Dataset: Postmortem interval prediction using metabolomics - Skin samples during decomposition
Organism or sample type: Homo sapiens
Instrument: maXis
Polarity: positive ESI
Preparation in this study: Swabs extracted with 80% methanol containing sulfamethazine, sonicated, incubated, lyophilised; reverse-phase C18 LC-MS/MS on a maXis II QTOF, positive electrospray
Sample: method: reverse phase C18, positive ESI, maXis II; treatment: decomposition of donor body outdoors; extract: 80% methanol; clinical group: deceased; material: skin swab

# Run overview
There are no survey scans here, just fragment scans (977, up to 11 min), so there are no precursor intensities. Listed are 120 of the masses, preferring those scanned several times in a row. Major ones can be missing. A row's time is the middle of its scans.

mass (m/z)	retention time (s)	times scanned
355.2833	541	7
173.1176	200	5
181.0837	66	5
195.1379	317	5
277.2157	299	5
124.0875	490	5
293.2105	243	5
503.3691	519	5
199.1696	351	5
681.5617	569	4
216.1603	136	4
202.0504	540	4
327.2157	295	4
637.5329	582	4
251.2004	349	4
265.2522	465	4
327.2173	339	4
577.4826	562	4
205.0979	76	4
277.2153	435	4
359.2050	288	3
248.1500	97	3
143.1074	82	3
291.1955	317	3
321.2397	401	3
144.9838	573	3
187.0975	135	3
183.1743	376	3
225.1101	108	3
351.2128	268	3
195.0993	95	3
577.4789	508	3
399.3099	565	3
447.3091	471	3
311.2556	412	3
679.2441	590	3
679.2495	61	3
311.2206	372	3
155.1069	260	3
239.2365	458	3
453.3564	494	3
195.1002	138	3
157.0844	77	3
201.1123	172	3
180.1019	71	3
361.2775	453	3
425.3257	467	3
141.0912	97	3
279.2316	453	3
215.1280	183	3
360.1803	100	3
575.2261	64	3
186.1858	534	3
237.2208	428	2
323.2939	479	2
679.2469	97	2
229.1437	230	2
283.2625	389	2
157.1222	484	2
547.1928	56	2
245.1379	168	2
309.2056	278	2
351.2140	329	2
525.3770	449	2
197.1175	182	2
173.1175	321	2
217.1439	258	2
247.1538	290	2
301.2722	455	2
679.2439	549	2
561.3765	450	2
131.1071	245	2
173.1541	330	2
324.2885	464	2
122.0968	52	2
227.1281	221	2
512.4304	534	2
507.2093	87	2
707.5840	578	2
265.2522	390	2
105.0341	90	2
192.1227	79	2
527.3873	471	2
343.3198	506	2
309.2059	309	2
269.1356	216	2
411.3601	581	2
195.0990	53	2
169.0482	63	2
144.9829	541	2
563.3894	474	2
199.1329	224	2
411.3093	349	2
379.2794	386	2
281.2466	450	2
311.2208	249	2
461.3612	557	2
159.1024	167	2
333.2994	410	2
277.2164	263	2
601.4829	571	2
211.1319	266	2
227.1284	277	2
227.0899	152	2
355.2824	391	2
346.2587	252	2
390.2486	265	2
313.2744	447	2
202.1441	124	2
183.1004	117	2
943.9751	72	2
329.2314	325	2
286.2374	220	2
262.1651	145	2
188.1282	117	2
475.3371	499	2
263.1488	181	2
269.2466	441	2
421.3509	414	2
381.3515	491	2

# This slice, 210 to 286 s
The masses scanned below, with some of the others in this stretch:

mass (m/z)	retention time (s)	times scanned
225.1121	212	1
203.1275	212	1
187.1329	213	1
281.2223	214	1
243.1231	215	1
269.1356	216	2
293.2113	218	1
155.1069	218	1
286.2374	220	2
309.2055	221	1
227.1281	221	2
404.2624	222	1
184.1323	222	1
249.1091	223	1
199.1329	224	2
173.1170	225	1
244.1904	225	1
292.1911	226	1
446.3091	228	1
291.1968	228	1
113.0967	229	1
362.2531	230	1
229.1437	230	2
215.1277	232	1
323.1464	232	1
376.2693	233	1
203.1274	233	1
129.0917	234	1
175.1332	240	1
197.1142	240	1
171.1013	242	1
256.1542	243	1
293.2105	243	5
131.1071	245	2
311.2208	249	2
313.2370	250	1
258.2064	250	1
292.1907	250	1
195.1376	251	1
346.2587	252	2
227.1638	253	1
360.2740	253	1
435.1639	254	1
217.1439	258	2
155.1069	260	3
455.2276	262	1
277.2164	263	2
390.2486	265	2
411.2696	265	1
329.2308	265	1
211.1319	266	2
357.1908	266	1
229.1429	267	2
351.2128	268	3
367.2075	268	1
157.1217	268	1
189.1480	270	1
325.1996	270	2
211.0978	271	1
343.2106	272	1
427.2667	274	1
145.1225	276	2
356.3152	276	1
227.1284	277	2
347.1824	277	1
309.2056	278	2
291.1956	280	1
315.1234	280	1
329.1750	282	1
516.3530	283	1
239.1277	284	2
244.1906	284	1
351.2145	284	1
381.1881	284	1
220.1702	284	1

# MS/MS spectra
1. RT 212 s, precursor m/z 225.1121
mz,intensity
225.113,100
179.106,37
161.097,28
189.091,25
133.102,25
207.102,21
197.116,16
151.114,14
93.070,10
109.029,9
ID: Ion C12H17O4+, likely [M+H]+ of C12H16O4; structure open.
Fragment ions: m/z 225.113 C12H17O4+ (precursor) | m/z 207.102 C12H15O3+ (loss of H2O) | m/z 197.116 C11H17O3+ (loss of CO) | m/z 189.091 C12H13O2+ (loss of 2 H2O) | m/z 179.106 C11H15O2+ (loss of CH2O2) | m/z 161.097 C11H13O+ (loss of CH2O2 + H2O) | m/z 133.102 C10H13+ (loss of C2H4O4) | m/z 109.029 C6H5O2+ (loss of C6H12O2) | m/z 93.070 C7H9+ (loss of C5H8O4)

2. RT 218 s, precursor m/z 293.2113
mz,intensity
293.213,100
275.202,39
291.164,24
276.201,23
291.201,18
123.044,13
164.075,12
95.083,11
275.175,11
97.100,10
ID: Best ion formula, uncertain: C18H29O3+.

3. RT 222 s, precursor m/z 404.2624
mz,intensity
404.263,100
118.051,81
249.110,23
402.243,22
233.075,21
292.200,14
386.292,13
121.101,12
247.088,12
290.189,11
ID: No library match. No confident formula.

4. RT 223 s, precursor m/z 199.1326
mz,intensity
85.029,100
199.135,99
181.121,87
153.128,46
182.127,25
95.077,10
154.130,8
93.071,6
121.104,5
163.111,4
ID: Ion C11H19O3+, likely [M+H]+ of C11H18O3; structure open.
Fragment ions: m/z 199.135 C11H19O3+ (precursor) | m/z 181.121 C11H17O2+ (loss of H2O) | m/z 163.111 C11H15O+ (loss of 2 H2O) | m/z 153.128 C10H17O+ (loss of CH2O2) | m/z 93.071 C7H9+ (loss of C4H10O3) | m/z 85.029 C4H5O2+ (loss of C7H14O)
Candidates for C11H18O3 [M+H]+, with the chance of each: 4-(4-methylcyclohexyl)-4-oxobutanoic acid, CC1CCC(C(=O)CCC(=O)O)CC1 (0.14) | 2-hexyl-6-methyl-1,3-dioxin-4-one, CCCCCCC1OC(=O)C=C(C)O1 (0.07) | CCCCCC(=O)CC1CCC(=O)O1 (in silico) (0.03) | not listed (0.76)

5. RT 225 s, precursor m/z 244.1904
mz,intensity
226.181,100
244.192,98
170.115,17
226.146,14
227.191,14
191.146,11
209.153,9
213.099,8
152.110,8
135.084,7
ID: The ion is C13H26NO3+.
Fragment ions: m/z 244.192 C13H26NO3+ (precursor) | m/z 226.181 C13H24NO2+ (loss of H2O) | m/z 209.153 C13H21O2+ (loss of H2O + NH3)

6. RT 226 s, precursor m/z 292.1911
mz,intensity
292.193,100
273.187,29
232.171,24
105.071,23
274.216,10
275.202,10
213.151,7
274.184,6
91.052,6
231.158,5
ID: Best ion formula, uncertain: C17H26NO3+.

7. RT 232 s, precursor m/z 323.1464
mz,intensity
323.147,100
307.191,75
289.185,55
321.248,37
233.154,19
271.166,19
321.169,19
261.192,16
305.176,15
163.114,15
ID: Best ion formula, uncertain: C15H24NaO6+. The call may need more than this one scan. Much of the strong signal is not assigned to this ion.

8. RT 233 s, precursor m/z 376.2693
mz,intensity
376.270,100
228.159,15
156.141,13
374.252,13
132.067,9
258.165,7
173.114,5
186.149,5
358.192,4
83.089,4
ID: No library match. No confident formula.

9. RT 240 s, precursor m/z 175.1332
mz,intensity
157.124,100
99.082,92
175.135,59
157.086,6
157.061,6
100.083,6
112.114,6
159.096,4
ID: Ion C9H19O3+, likely [M+H]+ of C9H18O3; structure open. A better scan would help confirm this.
Fragment ions: m/z 175.135 C9H19O3+ (precursor) | m/z 157.124 C9H17O2+ (loss of H2O) | m/z 99.082 C6H11O+ (loss of C3H8O2)

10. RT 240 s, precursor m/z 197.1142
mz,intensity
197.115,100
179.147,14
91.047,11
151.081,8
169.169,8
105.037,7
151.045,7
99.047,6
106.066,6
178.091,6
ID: Appears at about the same time as scan 9, and together they fit one molecule, C9H18O3, as [M+H]+ there and [M+Na]+ here. From this scan alone: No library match. No confident formula.

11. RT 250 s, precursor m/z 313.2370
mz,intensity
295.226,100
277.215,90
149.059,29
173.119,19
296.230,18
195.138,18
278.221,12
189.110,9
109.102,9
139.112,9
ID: The ion is C18H33O4+.
Fragment ions: m/z 295.226 C18H31O3+ (loss of H2O) | m/z 277.215 C18H29O2+ (loss of 2 H2O) | m/z 195.138 C12H19O2+ (loss of C6H14O2) | m/z 173.119 C9H17O3+ (loss of C9H16O) | m/z 149.059 C9H9O2+ | m/z 139.112 C9H15O+ (loss of C9H18O3) | m/z 109.102 C8H13+

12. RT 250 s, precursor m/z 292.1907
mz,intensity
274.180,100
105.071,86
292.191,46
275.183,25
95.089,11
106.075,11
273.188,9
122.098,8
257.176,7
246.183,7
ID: Ion C17H26NO3+, likely [M+H]+ of C17H25NO3; structure open.
Fragment ions: m/z 292.191 C17H26NO3+ (precursor) | m/z 274.180 C17H24NO2+ (loss of H2O) | m/z 246.183 C16H24NO+ (loss of CH2O2) | m/z 122.098 C8H12N+ (loss of C9H14O3) | m/z 105.071 C8H9+ (loss of C9H17NO3)
Candidates for C17H25NO3 [M+H]+, with the chance of each: 9-oxo-9-(2-phenylethylamino)nonanoic acid, O=C(O)CCCCCCCC(=O)NCCc1ccccc1 (in silico) (0.19) | 9-hydroxy-8-oxo-N-(2-phenylethyl)nonanamide, O=C(CO)CCCCCCC(=O)NCCc1ccccc1 (0.04) | not listed (0.77)

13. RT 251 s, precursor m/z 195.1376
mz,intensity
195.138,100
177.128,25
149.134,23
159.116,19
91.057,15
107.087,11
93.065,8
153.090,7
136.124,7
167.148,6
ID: The ion is C12H19O2+.
Fragment ions: m/z 195.138 C12H19O2+ (precursor) | m/z 177.128 C12H17O+ (loss of H2O) | m/z 159.116 C12H15+ (loss of 2 H2O) | m/z 153.090 C9H13O2+ (loss of C3H6) | m/z 149.134 C11H17+ (loss of CH2O2) | m/z 107.087 C8H11+ (loss of C4H8O2)
Candidates for C12H18O2 [M+H]+, with the chance of each: Sedanolide, CCCCC1OC(=O)C2=CCCCC21 (0.22) | Cnidilide, CCCCC1OC(=O)C2C=CCCC12 (0.08) | 4-propyl-1-oxaspiro[4.5]dec-7-en-2-one, CCCC1CC(=O)OC12CC=CCC2 (0.07) | not listed (0.63)

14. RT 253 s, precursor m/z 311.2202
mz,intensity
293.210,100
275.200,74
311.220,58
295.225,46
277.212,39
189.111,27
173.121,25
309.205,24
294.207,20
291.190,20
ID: The ion is C18H31O4+.
Fragment ions: m/z 311.220 C18H31O4+ (precursor) | m/z 293.210 C18H29O3+ (loss of H2O) | m/z 275.200 C18H27O2+ (loss of 2 H2O) | m/z 189.111 C9H17O4+ (loss of C9H14)

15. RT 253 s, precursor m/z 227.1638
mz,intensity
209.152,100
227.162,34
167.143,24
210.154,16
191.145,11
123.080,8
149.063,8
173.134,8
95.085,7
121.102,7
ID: The ion is C13H23O3+.
Fragment ions: m/z 227.162 C13H23O3+ (precursor) | m/z 209.152 C13H21O2+ (loss of H2O) | m/z 191.145 C13H19O+ (loss of 2 H2O) | m/z 173.134 C13H17+ (loss of 3 H2O) | m/z 167.143 C11H19O+ (loss of C2H4O2) | m/z 123.080 C8H11O+ (loss of C5H12O2) | m/z 121.102 C9H13+ (loss of C4H10O3) | m/z 95.085 C7H11+ (loss of C6H12O3)

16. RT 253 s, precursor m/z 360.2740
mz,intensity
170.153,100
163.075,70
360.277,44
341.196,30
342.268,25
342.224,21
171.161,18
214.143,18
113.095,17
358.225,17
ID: Best ion formula, uncertain: C19H38NO5+. A better scan would help confirm this.
Fragment ions: m/z 360.277 C19H38NO5+ (precursor) | m/z 342.268 C19H36NO4+ (loss of H2O) | m/z 214.143 C11H20NO3+ (loss of C8H18O2) | m/z 170.153 C10H20NO+ (loss of C9H18O4) | m/z 163.075 C10H11O2+ | m/z 113.095 C7H13O+

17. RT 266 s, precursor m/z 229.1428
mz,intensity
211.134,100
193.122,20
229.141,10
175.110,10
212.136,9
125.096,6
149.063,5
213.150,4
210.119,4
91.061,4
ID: Ion C12H21O4+, likely [M+H]+ of C12H20O4; structure open.
Fragment ions: m/z 229.141 C12H21O4+ (precursor) | m/z 211.134 C12H19O3+ (loss of H2O) | m/z 193.122 C12H17O2+ (loss of 2 H2O) | m/z 125.096 C8H13O+ (loss of C4H8O3)

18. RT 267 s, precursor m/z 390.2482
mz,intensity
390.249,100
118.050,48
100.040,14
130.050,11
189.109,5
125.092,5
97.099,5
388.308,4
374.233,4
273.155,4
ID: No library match. Ranked ion formulas (unconfirmed): C19H36NO7+, score 0.37. Small ions: 100.040 C4H6NO2+.

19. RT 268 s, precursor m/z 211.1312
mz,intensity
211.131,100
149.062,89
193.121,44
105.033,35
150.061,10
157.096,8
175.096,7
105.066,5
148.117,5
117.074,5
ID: Appears at about the same time as scan 17, and together they fit one molecule, C12H20O4, as [M+H]+ there and [M+H-H2O]+ here. Going by this scan only: The ion is C10H20NaO3+. This ion alone may not settle the call.

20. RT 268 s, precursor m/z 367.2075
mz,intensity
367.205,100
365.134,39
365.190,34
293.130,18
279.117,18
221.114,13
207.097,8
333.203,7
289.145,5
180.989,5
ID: Best ion formula, uncertain: C18H32NaO6+. The call may need more than this one scan.

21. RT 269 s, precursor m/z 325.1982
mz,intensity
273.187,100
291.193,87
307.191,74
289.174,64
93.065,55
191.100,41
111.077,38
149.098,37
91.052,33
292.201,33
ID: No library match. No confident formula. Neutral losses: H2O to 307.191.

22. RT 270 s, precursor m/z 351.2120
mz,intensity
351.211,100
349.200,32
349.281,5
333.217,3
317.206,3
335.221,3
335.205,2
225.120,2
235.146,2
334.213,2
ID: The ion is C18H32NaO5+. This ion alone may not settle the call.

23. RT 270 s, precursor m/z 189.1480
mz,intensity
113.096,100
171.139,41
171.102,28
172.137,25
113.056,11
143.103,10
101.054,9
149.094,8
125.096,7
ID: Ion C10H21O3+, likely [M+H]+ of C10H20O3; structure open. Class: Fatty Acyls.
Fragment ions: m/z 171.139 C10H19O2+ (loss of H2O) | m/z 125.096 C8H13O+ | m/z 113.096 C7H13O+ (loss of C3H8O2)
Candidates for C10H20O3 [M+H]+, with the chance of each: 3-hydroxypropyl heptanoate, CCCCCCC(=O)OCCCO (in silico) (0.06) | 2-hydroxypropyl heptanoate, CCCCCCC(=O)OCC(C)O (0.05) | not listed (0.89)

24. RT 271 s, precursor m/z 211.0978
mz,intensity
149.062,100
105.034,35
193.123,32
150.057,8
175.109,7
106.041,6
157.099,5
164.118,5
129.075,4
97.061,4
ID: The ion is C11H15O4+. A better scan would help confirm this. Much of the strong signal is not assigned to this ion.

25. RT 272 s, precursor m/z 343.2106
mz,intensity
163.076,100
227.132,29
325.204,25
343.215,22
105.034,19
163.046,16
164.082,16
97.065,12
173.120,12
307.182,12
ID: Best ion formula, uncertain: C18H31O6+. A better scan would help confirm this.
Fragment ions: m/z 343.215 C18H31O6+ (precursor) | m/z 325.204 C18H29O5+ (loss of H2O) | m/z 163.076 C10H11O2+ | m/z 105.034 C7H5O+ | m/z 97.065 C6H9O+

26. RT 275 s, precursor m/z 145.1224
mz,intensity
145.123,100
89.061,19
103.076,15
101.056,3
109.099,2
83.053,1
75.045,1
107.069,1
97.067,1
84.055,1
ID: Ion C8H17O2+, likely [M+H]+ of C8H16O2; structure open. A better scan would help confirm this.
Fragment ions: m/z 145.123 C8H17O2+ (precursor) | m/z 103.076 C5H11O2+ (loss of C3H6) | m/z 75.045 C3H7O2+ (loss of C5H10)
Candidates for C8H16O2 [M+H]+, with the chance of each: octanoate, CCCCCCCC(=O)O (0.41) | 6-Methylheptanoic acid, CC(C)CCCCC(=O)O (0.08) | Methyl heptanoate, CCCCCCC(=O)OC (0.05) | 2-Methylheptanoic acid, CCCCCC(C)C(=O)O (0.04) | 5-Methylheptanoic acid, CCC(C)CCCC(=O)O (0.04) | not listed (0.38)

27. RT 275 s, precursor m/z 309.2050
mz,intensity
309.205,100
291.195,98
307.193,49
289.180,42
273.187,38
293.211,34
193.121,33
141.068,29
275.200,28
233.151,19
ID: The ion is C18H29O4+.

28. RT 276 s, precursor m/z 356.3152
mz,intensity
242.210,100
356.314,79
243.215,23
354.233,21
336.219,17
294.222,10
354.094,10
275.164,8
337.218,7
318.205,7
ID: Best ion formula, uncertain: C21H42NO3+.
Fragment ions: m/z 356.314 C21H42NO3+ (precursor) | m/z 242.210 C14H28NO2+ (loss of C7H14O)

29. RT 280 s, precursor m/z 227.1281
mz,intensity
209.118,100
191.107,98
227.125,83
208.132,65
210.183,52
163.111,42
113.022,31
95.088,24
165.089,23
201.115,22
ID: Best ion formula, uncertain: C12H19O4+.

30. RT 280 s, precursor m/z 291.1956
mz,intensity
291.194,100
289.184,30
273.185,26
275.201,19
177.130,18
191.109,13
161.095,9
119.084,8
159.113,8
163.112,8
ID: Best ion formula, uncertain: C18H27O3+.

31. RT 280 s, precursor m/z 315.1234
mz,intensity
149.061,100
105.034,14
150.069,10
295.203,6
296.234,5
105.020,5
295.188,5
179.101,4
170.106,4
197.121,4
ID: [M+H]+ of C18H18O5, probably Diethylene glycol dibenzoate, O=C(OCCOCCOC(=O)c1ccccc1)c1ccccc1.
Fragment ions: m/z 149.061 C9H9O2+ (piece *CCOC(=O)c1ccccc1) | m/z 105.034 C7H5O+ benzoyl | m/z 105.020 C3H5O4+
Candidates for C18H18O5 [M+H]+, with the chance of each: Diethylene glycol dibenzoate, O=C(OCCOCCOC(=O)c1ccccc1)c1ccccc1 (0.81) | not listed (0.19)

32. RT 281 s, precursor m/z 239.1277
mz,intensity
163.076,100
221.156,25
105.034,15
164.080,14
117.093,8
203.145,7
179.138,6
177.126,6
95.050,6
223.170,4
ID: Ion C13H19O4+, likely [M+H]+ of C13H18O4; structure open. A better scan would help confirm this.
Fragment ions: m/z 177.126 C12H17O+ (loss of CH2O3) | m/z 163.076 C10H11O2+ (loss of C3H8O2) | m/z 105.034 C7H5O+ (loss of C6H14O3) | m/z 95.050 C6H7O+ (loss of C7H12O3)
Candidates for C13H18O4 [M+H]+, with the chance of each: 1-(2-hydroxypropoxy)propan-2-yl benzoate, CC(O)COCC(C)OC(=O)c1ccccc1 (0.25) | 1-(1-hydroxypropan-2-yloxy)propan-2-yl benzoate, CC(CO)OCC(C)OC(=O)c1ccccc1 (0.06) | not listed (0.69)

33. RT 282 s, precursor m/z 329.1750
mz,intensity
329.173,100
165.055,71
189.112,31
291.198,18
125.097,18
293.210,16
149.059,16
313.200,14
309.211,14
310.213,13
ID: Best ion formula, uncertain: C20H25O4+.

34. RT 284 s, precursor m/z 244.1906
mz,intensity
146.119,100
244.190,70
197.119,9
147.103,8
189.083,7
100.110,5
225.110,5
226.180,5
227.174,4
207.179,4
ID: Ion C13H26NO3+, likely [M+H]+ of C13H25NO3; structure open.
Fragment ions: m/z 244.190 C13H26NO3+ (precursor) | m/z 226.180 C13H24NO2+ (loss of H2O) | m/z 147.103 C7H15O3+ (loss of C6H11N) | m/z 146.119 C7H16NO2+ (loss of C6H10O)

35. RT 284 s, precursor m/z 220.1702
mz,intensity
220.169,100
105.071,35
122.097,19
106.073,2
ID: Ion C14H22NO+, likely [M+H]+ of C14H21NO; structure open.
Fragment ions: m/z 220.169 C14H22NO+ (precursor) | m/z 122.097 C8H12N+ (loss of C6H10O) | m/z 105.071 C8H9+ (loss of C6H13NO)
Candidates for C14H21NO [M+H]+, with the chance of each: 3-methyl-N-(2-phenylethyl)pentanamide, CCC(C)CC(=O)NCCc1ccccc1 (0.13) | Phenylethylamide 219.2, CCCCCC(=O)NCCc1ccccc1 (0.09) | not listed (0.78)

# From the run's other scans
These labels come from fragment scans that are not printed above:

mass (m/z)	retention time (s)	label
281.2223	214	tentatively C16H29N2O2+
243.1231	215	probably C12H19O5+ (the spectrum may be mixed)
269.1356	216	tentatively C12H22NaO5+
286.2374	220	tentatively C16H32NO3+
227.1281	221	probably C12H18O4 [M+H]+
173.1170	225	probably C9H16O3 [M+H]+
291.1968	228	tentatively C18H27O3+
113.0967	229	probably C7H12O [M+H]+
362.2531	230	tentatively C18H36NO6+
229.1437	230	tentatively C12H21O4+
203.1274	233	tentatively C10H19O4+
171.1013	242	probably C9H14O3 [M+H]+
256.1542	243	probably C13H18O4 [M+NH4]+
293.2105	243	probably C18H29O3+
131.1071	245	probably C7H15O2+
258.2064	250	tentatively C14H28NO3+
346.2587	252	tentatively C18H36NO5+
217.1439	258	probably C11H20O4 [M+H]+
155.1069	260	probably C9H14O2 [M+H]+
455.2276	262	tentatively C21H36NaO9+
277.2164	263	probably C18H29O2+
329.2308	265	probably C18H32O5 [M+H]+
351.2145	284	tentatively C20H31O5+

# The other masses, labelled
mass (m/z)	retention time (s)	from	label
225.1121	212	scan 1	probably C12H16O4 [M+H]+
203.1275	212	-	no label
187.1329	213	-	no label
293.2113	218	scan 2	tentatively C18H29O3+
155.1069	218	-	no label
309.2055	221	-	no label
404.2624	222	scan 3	no label
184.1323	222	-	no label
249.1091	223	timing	probably [M+Na]+ of the molecule that gives 227.1281 (C12H18O4)
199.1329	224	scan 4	probably C11H18O3 [M+H]+
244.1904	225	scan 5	C13H26NO3+
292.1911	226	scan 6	tentatively C17H26NO3+
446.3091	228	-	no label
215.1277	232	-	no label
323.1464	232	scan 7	tentatively C15H24NaO6+ (the spectrum may be mixed)
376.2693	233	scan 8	no label
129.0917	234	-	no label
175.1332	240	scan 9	probably C9H18O3 [M+H]+
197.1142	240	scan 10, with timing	probably [M+Na]+ of the molecule that gives 175.1332 (C9H18O3)
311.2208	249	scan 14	C18H31O4+
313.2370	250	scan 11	C18H33O4+
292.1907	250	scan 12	probably C17H25NO3 [M+H]+
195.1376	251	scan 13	C12H19O2+
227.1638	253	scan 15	C13H23O3+
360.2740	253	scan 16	tentatively C19H38NO5+
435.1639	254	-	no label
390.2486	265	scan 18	no label
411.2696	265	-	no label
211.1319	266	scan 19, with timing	probably C10H20NaO3+, though it may just be [M+H-H2O]+ of the molecule that gives 229.1429 (C12H20O4)
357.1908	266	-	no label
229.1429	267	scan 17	probably C12H20O4 [M+H]+
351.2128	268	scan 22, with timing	probably [M+Na]+ of the molecule that gives 329.2308 (C18H32O5)
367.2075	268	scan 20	tentatively C18H32NaO6+
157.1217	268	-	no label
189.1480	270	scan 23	probably C10H20O3 [M+H]+
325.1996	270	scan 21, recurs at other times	no label (perhaps background, or a peak's tail)
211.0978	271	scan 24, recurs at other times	probably C11H15O4+ (the spectrum may be mixed) (perhaps background, or a peak's tail)
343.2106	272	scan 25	tentatively C18H31O6+
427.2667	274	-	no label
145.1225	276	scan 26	probably C8H16O2 [M+H]+
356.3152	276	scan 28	tentatively C21H42NO3+
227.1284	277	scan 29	tentatively C12H19O4+
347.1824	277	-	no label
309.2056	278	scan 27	probably C18H29O4+
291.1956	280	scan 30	tentatively C18H27O3+
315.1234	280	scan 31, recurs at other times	likely Diethylene glycol dibenzoate, C18H18O5 [M+H]+, usually a lab contaminant (perhaps background, or a peak's tail)
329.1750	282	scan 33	tentatively C20H25O4+
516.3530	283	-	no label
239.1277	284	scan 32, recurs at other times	probably C13H18O4 [M+H]+ (perhaps background, or a peak's tail)
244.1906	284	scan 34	probably C13H25NO3 [M+H]+
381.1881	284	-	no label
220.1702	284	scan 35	probably C14H21NO [M+H]+

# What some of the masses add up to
- At 221 s, 2 masses probably come from one molecule, C12H18O4: 227.1281 [M+H]+ and 249.1091 [M+Na]+.
- At 240 s, 2 masses probably come from one molecule, C9H18O3: 175.1332 [M+H]+ and 197.1142 [M+Na]+.
- At 265 s, 2 masses probably come from one molecule, C18H32O5: 329.2308 [M+H]+ and 351.2128 [M+Na]+.